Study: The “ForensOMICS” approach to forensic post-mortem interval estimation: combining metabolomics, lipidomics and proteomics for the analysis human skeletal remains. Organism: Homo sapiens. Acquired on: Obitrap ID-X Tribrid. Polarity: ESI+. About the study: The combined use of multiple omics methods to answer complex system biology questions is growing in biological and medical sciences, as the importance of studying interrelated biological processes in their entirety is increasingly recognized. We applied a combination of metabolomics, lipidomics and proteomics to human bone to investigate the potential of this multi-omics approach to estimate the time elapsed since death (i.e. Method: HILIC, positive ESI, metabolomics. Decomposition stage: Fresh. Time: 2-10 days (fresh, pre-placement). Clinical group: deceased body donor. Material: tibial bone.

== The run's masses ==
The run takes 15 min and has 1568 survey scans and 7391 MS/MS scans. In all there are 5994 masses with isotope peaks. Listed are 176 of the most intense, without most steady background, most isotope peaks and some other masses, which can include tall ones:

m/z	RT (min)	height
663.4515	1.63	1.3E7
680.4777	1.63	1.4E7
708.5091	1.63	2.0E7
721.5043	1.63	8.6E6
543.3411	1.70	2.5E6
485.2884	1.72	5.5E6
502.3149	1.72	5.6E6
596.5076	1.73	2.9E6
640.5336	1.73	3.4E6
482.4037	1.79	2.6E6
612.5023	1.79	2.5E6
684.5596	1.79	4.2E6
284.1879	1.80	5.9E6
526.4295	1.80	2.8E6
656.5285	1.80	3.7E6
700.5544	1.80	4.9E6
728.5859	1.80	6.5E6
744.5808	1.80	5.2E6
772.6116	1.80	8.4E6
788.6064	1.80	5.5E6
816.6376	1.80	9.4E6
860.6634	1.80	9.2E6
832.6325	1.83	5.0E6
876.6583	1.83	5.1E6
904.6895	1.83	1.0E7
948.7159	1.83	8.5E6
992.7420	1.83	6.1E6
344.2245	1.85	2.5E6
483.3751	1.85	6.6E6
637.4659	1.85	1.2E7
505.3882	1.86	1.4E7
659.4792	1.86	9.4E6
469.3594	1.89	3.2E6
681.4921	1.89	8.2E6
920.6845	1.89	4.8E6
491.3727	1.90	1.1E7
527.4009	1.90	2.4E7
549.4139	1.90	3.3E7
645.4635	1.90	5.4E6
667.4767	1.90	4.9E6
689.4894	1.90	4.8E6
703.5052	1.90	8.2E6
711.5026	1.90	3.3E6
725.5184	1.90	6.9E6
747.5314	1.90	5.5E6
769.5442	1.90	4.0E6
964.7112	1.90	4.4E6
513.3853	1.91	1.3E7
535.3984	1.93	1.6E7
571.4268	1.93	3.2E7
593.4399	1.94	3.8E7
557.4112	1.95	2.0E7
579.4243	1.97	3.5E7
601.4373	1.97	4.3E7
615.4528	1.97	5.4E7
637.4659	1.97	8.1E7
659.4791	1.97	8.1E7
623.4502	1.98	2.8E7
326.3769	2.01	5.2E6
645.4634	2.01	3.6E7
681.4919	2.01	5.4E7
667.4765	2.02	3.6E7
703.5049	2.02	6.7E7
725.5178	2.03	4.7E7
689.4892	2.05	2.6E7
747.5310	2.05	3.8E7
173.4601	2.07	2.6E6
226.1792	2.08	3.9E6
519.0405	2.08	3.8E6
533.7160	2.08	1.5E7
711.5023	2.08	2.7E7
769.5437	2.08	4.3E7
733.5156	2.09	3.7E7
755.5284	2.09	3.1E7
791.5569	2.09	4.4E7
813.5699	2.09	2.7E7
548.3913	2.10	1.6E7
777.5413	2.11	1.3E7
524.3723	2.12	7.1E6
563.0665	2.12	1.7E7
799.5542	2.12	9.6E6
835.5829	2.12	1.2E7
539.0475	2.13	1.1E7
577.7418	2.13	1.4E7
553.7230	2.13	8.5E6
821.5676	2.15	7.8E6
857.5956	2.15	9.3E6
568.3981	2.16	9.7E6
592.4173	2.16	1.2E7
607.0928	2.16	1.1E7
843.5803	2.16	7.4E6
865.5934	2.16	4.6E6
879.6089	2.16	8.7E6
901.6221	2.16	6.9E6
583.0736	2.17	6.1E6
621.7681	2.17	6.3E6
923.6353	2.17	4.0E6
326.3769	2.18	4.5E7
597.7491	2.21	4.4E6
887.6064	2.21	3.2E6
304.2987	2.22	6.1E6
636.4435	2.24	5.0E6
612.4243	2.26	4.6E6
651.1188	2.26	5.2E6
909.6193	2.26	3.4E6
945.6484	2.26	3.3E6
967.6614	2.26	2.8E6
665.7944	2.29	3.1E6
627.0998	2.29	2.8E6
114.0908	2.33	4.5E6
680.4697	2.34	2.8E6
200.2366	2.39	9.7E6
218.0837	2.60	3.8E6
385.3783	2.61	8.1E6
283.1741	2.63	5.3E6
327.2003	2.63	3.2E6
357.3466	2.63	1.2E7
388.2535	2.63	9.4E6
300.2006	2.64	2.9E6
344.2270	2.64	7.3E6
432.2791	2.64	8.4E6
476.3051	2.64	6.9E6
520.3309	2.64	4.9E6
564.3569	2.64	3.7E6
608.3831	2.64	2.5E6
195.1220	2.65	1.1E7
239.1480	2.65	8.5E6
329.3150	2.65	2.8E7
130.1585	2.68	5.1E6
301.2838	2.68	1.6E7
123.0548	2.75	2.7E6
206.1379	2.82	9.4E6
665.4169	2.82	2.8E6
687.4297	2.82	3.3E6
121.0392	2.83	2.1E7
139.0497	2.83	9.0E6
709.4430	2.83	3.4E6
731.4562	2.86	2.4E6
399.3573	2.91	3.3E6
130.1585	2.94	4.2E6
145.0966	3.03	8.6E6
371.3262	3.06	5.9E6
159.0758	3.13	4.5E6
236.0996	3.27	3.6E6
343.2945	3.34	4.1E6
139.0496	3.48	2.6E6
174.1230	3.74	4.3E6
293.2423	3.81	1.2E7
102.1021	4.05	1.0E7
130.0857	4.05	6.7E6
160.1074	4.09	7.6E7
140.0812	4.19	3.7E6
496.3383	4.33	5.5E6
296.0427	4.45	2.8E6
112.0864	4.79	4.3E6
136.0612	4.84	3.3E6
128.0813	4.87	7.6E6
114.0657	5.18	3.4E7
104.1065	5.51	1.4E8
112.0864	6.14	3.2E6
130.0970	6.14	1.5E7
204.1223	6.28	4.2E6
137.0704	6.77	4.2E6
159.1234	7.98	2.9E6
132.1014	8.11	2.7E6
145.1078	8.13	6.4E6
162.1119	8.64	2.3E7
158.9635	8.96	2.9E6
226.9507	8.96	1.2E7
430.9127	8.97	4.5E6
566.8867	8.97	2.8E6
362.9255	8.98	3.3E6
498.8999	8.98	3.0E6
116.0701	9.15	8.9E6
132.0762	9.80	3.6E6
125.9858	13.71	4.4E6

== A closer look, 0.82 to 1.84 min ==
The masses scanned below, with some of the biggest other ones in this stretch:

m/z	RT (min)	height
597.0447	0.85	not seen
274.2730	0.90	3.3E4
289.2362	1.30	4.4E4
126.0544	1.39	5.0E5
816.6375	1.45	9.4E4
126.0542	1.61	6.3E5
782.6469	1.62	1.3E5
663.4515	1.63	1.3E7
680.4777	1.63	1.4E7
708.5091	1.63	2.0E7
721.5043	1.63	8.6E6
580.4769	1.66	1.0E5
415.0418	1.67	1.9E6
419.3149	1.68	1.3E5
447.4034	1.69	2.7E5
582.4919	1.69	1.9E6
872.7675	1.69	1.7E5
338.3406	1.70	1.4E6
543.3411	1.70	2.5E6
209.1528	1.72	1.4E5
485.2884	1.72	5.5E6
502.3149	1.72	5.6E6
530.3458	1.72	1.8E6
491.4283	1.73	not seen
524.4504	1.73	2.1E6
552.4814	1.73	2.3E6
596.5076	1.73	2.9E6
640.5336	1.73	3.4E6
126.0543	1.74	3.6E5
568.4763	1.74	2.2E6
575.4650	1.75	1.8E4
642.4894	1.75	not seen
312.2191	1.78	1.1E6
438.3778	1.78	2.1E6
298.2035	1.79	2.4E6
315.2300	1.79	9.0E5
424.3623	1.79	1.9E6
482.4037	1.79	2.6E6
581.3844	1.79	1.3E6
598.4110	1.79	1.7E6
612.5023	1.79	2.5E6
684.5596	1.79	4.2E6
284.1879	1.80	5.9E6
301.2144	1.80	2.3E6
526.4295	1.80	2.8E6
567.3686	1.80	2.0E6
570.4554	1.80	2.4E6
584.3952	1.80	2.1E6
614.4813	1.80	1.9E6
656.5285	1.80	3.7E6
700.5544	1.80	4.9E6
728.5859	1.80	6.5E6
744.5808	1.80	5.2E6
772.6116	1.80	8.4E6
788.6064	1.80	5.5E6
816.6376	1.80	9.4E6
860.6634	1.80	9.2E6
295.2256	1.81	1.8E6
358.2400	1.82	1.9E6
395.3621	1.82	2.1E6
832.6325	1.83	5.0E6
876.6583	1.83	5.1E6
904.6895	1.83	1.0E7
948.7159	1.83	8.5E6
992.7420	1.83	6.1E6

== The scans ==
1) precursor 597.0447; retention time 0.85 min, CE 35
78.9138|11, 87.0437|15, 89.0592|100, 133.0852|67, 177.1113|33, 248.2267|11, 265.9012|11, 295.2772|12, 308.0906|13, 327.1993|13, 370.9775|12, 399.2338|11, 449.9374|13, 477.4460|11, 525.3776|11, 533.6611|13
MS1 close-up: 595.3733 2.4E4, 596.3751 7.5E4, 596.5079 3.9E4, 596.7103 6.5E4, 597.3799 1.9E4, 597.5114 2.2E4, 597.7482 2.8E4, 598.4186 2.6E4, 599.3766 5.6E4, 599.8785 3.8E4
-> No confident match or formula.

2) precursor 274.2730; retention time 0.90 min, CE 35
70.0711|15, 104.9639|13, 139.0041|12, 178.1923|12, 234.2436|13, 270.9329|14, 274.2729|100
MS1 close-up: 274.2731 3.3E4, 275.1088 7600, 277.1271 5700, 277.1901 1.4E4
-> Ion formula probably C16H36NO2+.

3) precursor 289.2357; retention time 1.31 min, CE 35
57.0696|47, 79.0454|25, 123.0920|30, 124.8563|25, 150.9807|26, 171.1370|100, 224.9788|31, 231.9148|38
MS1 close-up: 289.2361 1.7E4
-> No annotation.

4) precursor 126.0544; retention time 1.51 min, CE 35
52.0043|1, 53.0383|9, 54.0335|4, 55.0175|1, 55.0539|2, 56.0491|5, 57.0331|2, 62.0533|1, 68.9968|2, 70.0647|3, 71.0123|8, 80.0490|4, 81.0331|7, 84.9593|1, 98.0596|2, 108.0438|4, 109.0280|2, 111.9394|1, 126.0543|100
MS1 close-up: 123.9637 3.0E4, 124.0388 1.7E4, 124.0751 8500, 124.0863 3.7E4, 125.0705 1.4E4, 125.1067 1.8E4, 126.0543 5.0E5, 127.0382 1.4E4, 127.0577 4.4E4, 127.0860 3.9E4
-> Composition C6H8NO2+; not identified further. (p = 1.00)

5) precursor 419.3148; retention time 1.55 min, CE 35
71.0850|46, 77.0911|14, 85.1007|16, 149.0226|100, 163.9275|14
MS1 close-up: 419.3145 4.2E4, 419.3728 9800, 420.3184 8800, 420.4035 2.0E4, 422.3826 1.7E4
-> Composition C26H43O4+; not identified further. (p = 1.00)

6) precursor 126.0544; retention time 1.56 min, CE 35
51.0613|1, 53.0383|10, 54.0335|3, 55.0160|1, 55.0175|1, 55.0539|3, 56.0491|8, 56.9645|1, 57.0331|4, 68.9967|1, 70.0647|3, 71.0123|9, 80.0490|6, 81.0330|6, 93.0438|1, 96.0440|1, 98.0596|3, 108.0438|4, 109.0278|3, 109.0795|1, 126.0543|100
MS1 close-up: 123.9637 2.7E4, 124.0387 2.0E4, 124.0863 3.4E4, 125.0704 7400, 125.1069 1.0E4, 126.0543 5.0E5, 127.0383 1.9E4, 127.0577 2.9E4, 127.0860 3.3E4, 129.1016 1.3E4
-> C6H8NO2+; most likely C6H7NO2 as [M+H]+. No structure assigned. (p = 0.99).
Chance of each structure for C6H7NO2 [M+H]+: 2-methyl-4H-1,4-oxazepin-5-one, CC1=CNC(=O)C=CO1 (6%); Cc1occc(=O)c1N (in silico) (4%); Cc1c(N)occc1=O (in silico) (3%); not listed (87%)

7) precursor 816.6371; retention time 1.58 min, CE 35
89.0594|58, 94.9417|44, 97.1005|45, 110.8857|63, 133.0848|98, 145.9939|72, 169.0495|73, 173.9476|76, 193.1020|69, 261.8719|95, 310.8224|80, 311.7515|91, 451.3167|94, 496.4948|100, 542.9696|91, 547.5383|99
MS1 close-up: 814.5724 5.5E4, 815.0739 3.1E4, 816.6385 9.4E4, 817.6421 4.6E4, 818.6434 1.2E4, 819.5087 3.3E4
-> Ion formula probably C42H90NO13+. This scan alone may not settle the call.

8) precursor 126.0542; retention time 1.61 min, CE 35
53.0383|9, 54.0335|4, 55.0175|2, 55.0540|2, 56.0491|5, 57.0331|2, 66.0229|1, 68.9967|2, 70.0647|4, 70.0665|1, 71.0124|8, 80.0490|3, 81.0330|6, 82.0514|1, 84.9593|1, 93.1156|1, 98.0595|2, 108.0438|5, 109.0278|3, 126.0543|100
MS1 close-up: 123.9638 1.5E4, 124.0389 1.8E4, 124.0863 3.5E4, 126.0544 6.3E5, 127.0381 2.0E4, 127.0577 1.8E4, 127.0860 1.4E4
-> C6H8NO2+; most likely C6H7NO2 as [M+H]+. No structure assigned. (p = 0.99).
Chance of each structure for C6H7NO2 [M+H]+: 2-methyl-4H-1,4-oxazepin-5-one, CC1=CNC(=O)C=CO1 (6%); Cc1occc(=O)c1N (in silico) (4%); Cc1c(N)occc1=O (in silico) (3%); not listed (87%)

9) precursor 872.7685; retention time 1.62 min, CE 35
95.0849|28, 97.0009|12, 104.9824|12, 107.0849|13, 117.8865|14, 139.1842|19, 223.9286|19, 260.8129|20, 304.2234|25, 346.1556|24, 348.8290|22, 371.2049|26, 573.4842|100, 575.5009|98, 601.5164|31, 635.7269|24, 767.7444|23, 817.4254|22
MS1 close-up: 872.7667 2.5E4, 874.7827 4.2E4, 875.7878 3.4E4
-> triacylglycerol; TG 52:4; C55H98O6; [M+NH4]+.

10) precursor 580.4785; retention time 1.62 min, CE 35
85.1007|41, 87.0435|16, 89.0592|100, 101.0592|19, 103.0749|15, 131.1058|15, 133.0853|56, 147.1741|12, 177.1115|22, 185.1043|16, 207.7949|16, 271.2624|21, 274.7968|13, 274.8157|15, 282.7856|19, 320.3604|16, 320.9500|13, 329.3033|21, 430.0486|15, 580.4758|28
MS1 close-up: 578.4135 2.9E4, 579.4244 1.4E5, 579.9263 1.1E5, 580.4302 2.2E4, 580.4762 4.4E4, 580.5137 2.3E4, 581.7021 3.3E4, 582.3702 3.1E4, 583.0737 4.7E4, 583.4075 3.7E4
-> Composition C31H66NO8+; not identified further. (p = 0.91)

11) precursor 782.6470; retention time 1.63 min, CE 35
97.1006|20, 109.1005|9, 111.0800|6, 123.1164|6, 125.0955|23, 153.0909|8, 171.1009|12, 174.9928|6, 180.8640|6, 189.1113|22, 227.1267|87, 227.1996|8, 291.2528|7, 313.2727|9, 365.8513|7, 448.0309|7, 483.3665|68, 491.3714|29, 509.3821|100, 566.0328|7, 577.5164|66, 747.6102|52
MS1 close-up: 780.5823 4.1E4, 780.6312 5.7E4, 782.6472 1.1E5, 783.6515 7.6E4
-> Ion formula probably C46H88NO8+.

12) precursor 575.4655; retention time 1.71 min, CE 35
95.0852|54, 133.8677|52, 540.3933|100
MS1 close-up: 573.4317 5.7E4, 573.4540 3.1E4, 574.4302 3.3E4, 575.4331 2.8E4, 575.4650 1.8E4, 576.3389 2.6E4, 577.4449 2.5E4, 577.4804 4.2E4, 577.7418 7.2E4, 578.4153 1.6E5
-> Ion formula probably C36H63O5+. This scan alone may not settle the call. The spectrum may be mixed.

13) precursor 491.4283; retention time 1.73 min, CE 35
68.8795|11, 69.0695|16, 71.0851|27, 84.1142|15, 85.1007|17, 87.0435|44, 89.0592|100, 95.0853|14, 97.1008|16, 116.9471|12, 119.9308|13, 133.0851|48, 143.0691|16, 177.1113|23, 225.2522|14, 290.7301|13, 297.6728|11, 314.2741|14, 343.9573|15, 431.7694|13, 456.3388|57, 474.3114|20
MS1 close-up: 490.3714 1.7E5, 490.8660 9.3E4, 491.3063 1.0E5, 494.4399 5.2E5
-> No confident match or formula.

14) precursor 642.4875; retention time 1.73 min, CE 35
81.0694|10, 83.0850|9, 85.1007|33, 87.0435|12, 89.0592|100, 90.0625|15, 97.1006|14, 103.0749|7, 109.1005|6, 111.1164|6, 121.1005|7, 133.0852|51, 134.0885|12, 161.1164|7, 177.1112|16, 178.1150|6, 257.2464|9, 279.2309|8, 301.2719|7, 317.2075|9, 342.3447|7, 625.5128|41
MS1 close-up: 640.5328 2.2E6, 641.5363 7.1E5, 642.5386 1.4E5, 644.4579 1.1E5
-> Not annotated.

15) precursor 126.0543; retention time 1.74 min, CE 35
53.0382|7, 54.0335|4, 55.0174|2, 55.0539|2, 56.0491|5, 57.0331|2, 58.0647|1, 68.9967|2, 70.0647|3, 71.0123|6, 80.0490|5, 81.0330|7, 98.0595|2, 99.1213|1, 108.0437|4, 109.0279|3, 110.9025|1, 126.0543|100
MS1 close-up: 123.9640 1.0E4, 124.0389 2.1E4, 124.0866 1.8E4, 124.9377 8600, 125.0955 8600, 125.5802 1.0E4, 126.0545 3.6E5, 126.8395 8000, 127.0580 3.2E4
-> Composition C6H8NO2+; not identified further. (p = 1.00)

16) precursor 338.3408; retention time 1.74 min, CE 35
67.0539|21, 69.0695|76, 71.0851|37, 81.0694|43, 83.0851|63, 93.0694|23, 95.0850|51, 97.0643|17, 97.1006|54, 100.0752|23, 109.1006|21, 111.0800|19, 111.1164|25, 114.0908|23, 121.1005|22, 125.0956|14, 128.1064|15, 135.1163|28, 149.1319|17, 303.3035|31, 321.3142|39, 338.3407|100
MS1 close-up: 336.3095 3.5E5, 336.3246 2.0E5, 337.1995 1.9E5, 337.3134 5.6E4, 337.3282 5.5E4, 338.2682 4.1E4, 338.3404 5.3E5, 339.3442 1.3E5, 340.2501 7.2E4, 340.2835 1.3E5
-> C22H44NO+; most likely C22H43NO as [M+H]+. No structure assigned. (p = 0.94)

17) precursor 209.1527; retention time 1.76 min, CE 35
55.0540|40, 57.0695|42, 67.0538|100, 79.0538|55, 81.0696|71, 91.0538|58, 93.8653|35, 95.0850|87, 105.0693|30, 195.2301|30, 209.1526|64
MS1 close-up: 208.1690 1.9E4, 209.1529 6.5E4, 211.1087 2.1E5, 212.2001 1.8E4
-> Composition C13H21O2+; not identified further. (p = 1.00)

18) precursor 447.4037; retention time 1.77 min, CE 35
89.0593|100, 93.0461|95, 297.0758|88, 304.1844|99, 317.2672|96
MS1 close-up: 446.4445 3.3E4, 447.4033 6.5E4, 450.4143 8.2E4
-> Ion formula probably C26H55O5+. This scan alone may not settle the call. Some main peaks are unassigned, so the spectrum may be mixed.

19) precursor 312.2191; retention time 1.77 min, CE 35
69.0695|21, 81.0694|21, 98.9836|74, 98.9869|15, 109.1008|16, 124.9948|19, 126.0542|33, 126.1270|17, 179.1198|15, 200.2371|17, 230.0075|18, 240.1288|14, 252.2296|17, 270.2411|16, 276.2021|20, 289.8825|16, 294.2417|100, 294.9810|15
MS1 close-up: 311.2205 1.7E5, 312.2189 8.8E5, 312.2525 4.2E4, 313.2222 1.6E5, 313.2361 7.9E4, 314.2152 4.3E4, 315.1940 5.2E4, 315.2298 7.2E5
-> No annotation.

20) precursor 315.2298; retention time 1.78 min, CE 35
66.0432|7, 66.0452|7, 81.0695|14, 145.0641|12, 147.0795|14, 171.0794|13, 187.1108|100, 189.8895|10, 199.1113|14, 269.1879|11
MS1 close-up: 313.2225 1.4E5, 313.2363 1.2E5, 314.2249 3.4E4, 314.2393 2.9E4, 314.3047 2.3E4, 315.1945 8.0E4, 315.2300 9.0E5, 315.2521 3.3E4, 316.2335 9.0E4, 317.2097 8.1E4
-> Tentative formulas, best first: C21H31O2+, score 0.26. Losses from the precursor: C2H6O to 269.1879.

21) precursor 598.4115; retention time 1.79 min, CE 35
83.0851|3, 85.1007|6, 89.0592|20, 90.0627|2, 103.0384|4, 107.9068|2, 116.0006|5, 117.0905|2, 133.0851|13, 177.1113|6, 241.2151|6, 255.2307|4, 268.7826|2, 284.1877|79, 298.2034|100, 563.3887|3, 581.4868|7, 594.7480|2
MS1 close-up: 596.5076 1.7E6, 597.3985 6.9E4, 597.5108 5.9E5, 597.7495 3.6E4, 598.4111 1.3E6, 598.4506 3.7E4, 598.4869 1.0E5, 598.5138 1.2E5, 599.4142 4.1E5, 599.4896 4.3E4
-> Unassigned.

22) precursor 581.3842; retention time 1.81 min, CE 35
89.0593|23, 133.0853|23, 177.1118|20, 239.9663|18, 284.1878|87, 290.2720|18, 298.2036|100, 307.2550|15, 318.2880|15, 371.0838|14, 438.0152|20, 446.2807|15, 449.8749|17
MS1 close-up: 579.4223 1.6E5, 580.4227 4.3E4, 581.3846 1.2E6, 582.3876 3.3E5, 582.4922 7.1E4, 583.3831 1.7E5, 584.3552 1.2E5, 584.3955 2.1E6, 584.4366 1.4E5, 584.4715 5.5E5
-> Unknown.

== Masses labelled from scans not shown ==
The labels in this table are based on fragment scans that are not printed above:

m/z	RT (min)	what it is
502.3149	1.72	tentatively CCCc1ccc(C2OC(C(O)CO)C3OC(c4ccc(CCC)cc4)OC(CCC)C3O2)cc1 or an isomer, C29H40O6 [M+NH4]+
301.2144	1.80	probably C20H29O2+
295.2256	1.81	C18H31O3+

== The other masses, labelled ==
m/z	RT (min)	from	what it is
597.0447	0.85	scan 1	not assigned
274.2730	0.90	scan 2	tentatively C16H36NO2+
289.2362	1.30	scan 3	not assigned
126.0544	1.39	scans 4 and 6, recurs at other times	probably C6H7NO2 [M+H]+ (perhaps background, or a peak's tail)
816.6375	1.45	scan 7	tentatively C42H90NO13+
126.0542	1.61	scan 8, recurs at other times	probably C6H7NO2 [M+H]+ (perhaps background, or a peak's tail)
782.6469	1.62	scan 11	tentatively C46H88NO8+
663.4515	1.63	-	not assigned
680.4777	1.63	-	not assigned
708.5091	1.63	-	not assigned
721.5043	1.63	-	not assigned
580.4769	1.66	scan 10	C31H66NO8+
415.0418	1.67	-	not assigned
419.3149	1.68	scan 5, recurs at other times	C26H43O4+ (perhaps background, or a peak's tail)
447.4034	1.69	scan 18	tentatively C26H55O5+ (the spectrum may be mixed)
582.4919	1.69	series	probably an ethoxylated polymer, one of a series 44.026 Da apart in neutral mass
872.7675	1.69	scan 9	TG 52:4, C55H98O6 [M+NH4]+
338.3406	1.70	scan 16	probably C22H43NO [M+H]+
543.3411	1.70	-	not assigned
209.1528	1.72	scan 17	C13H21O2+
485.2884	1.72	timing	probably [M+H]+ of the molecule that gives 502.3149 (C29H40O6)
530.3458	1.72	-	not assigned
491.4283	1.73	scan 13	not assigned
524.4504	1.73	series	probably an ethoxylated polymer, one of a series 44.026 Da apart in neutral mass
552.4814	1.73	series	probably an ethoxylated polymer, one of a series 44.026 Da apart in neutral mass
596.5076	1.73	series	probably an ethoxylated polymer, one of a series 44.026 Da apart in neutral mass
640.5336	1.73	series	probably an ethoxylated polymer, one of a series 44.026 Da apart in neutral mass
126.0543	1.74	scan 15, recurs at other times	C6H8NO2+ (perhaps background, or a peak's tail)
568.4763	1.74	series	probably an ethoxylated polymer, one of a series 44.026 Da apart in neutral mass
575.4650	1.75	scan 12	tentatively C36H63O5+ (the spectrum may be mixed)
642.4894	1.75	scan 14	not assigned
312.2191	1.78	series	probably an ethoxylated polymer, one of a series 44.026 Da apart in neutral mass
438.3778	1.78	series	probably an ethoxylated polymer, one of a series 44.026 Da apart in neutral mass
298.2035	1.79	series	probably an ethoxylated polymer, one of a series 44.026 Da apart in neutral mass
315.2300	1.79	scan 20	not assigned
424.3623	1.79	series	probably an ethoxylated polymer, one of a series 44.026 Da apart in neutral mass
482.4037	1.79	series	probably an ethoxylated polymer, one of a series 44.026 Da apart in neutral mass
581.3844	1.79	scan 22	not assigned
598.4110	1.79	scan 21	not assigned
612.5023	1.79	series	probably an ethoxylated polymer, one of a series 44.026 Da apart in neutral mass
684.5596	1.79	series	probably an ethoxylated polymer, one of a series 44.026 Da apart in neutral mass
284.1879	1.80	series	probably an ethoxylated polymer, one of a series 44.026 Da apart in neutral mass
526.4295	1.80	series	probably an ethoxylated polymer, one of a series 44.026 Da apart in neutral mass
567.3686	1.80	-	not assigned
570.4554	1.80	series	probably an ethoxylated polymer, one of a series 44.026 Da apart in neutral mass
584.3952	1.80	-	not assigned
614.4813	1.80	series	probably an ethoxylated polymer, one of a series 44.026 Da apart in neutral mass
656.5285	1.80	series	probably an ethoxylated polymer, one of a series 44.026 Da apart in neutral mass
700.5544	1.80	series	probably an ethoxylated polymer, one of a series 44.026 Da apart in neutral mass
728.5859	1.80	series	probably an ethoxylated polymer, one of a series 44.026 Da apart in neutral mass
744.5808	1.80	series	probably an ethoxylated polymer, one of a series 44.026 Da apart in neutral mass
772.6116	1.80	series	probably an ethoxylated polymer, one of a series 44.026 Da apart in neutral mass
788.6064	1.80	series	probably an ethoxylated polymer, one of a series 44.026 Da apart in neutral mass
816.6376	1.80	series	probably an ethoxylated polymer, one of a series 44.026 Da apart in neutral mass
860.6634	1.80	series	probably an ethoxylated polymer, one of a series 44.026 Da apart in neutral mass
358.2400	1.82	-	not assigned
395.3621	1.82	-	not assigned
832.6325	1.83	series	probably an ethoxylated polymer, one of a series 44.026 Da apart in neutral mass
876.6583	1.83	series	probably an ethoxylated polymer, one of a series 44.026 Da apart in neutral mass
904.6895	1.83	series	probably an ethoxylated polymer, one of a series 44.026 Da apart in neutral mass
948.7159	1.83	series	probably an ethoxylated polymer, one of a series 44.026 Da apart in neutral mass
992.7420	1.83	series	probably an ethoxylated polymer, one of a series 44.026 Da apart in neutral mass

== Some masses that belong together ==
- At 1.72 min, 2 masses probably come from one molecule, tentatively CCCc1ccc(C2OC(C(O)CO)C3OC(c4ccc(CCC)cc4)OC(CCC)C3O2)cc1 or an isomer (C29H40O6): 502.3149 [M+NH4]+ and 485.2884 [M+H]+.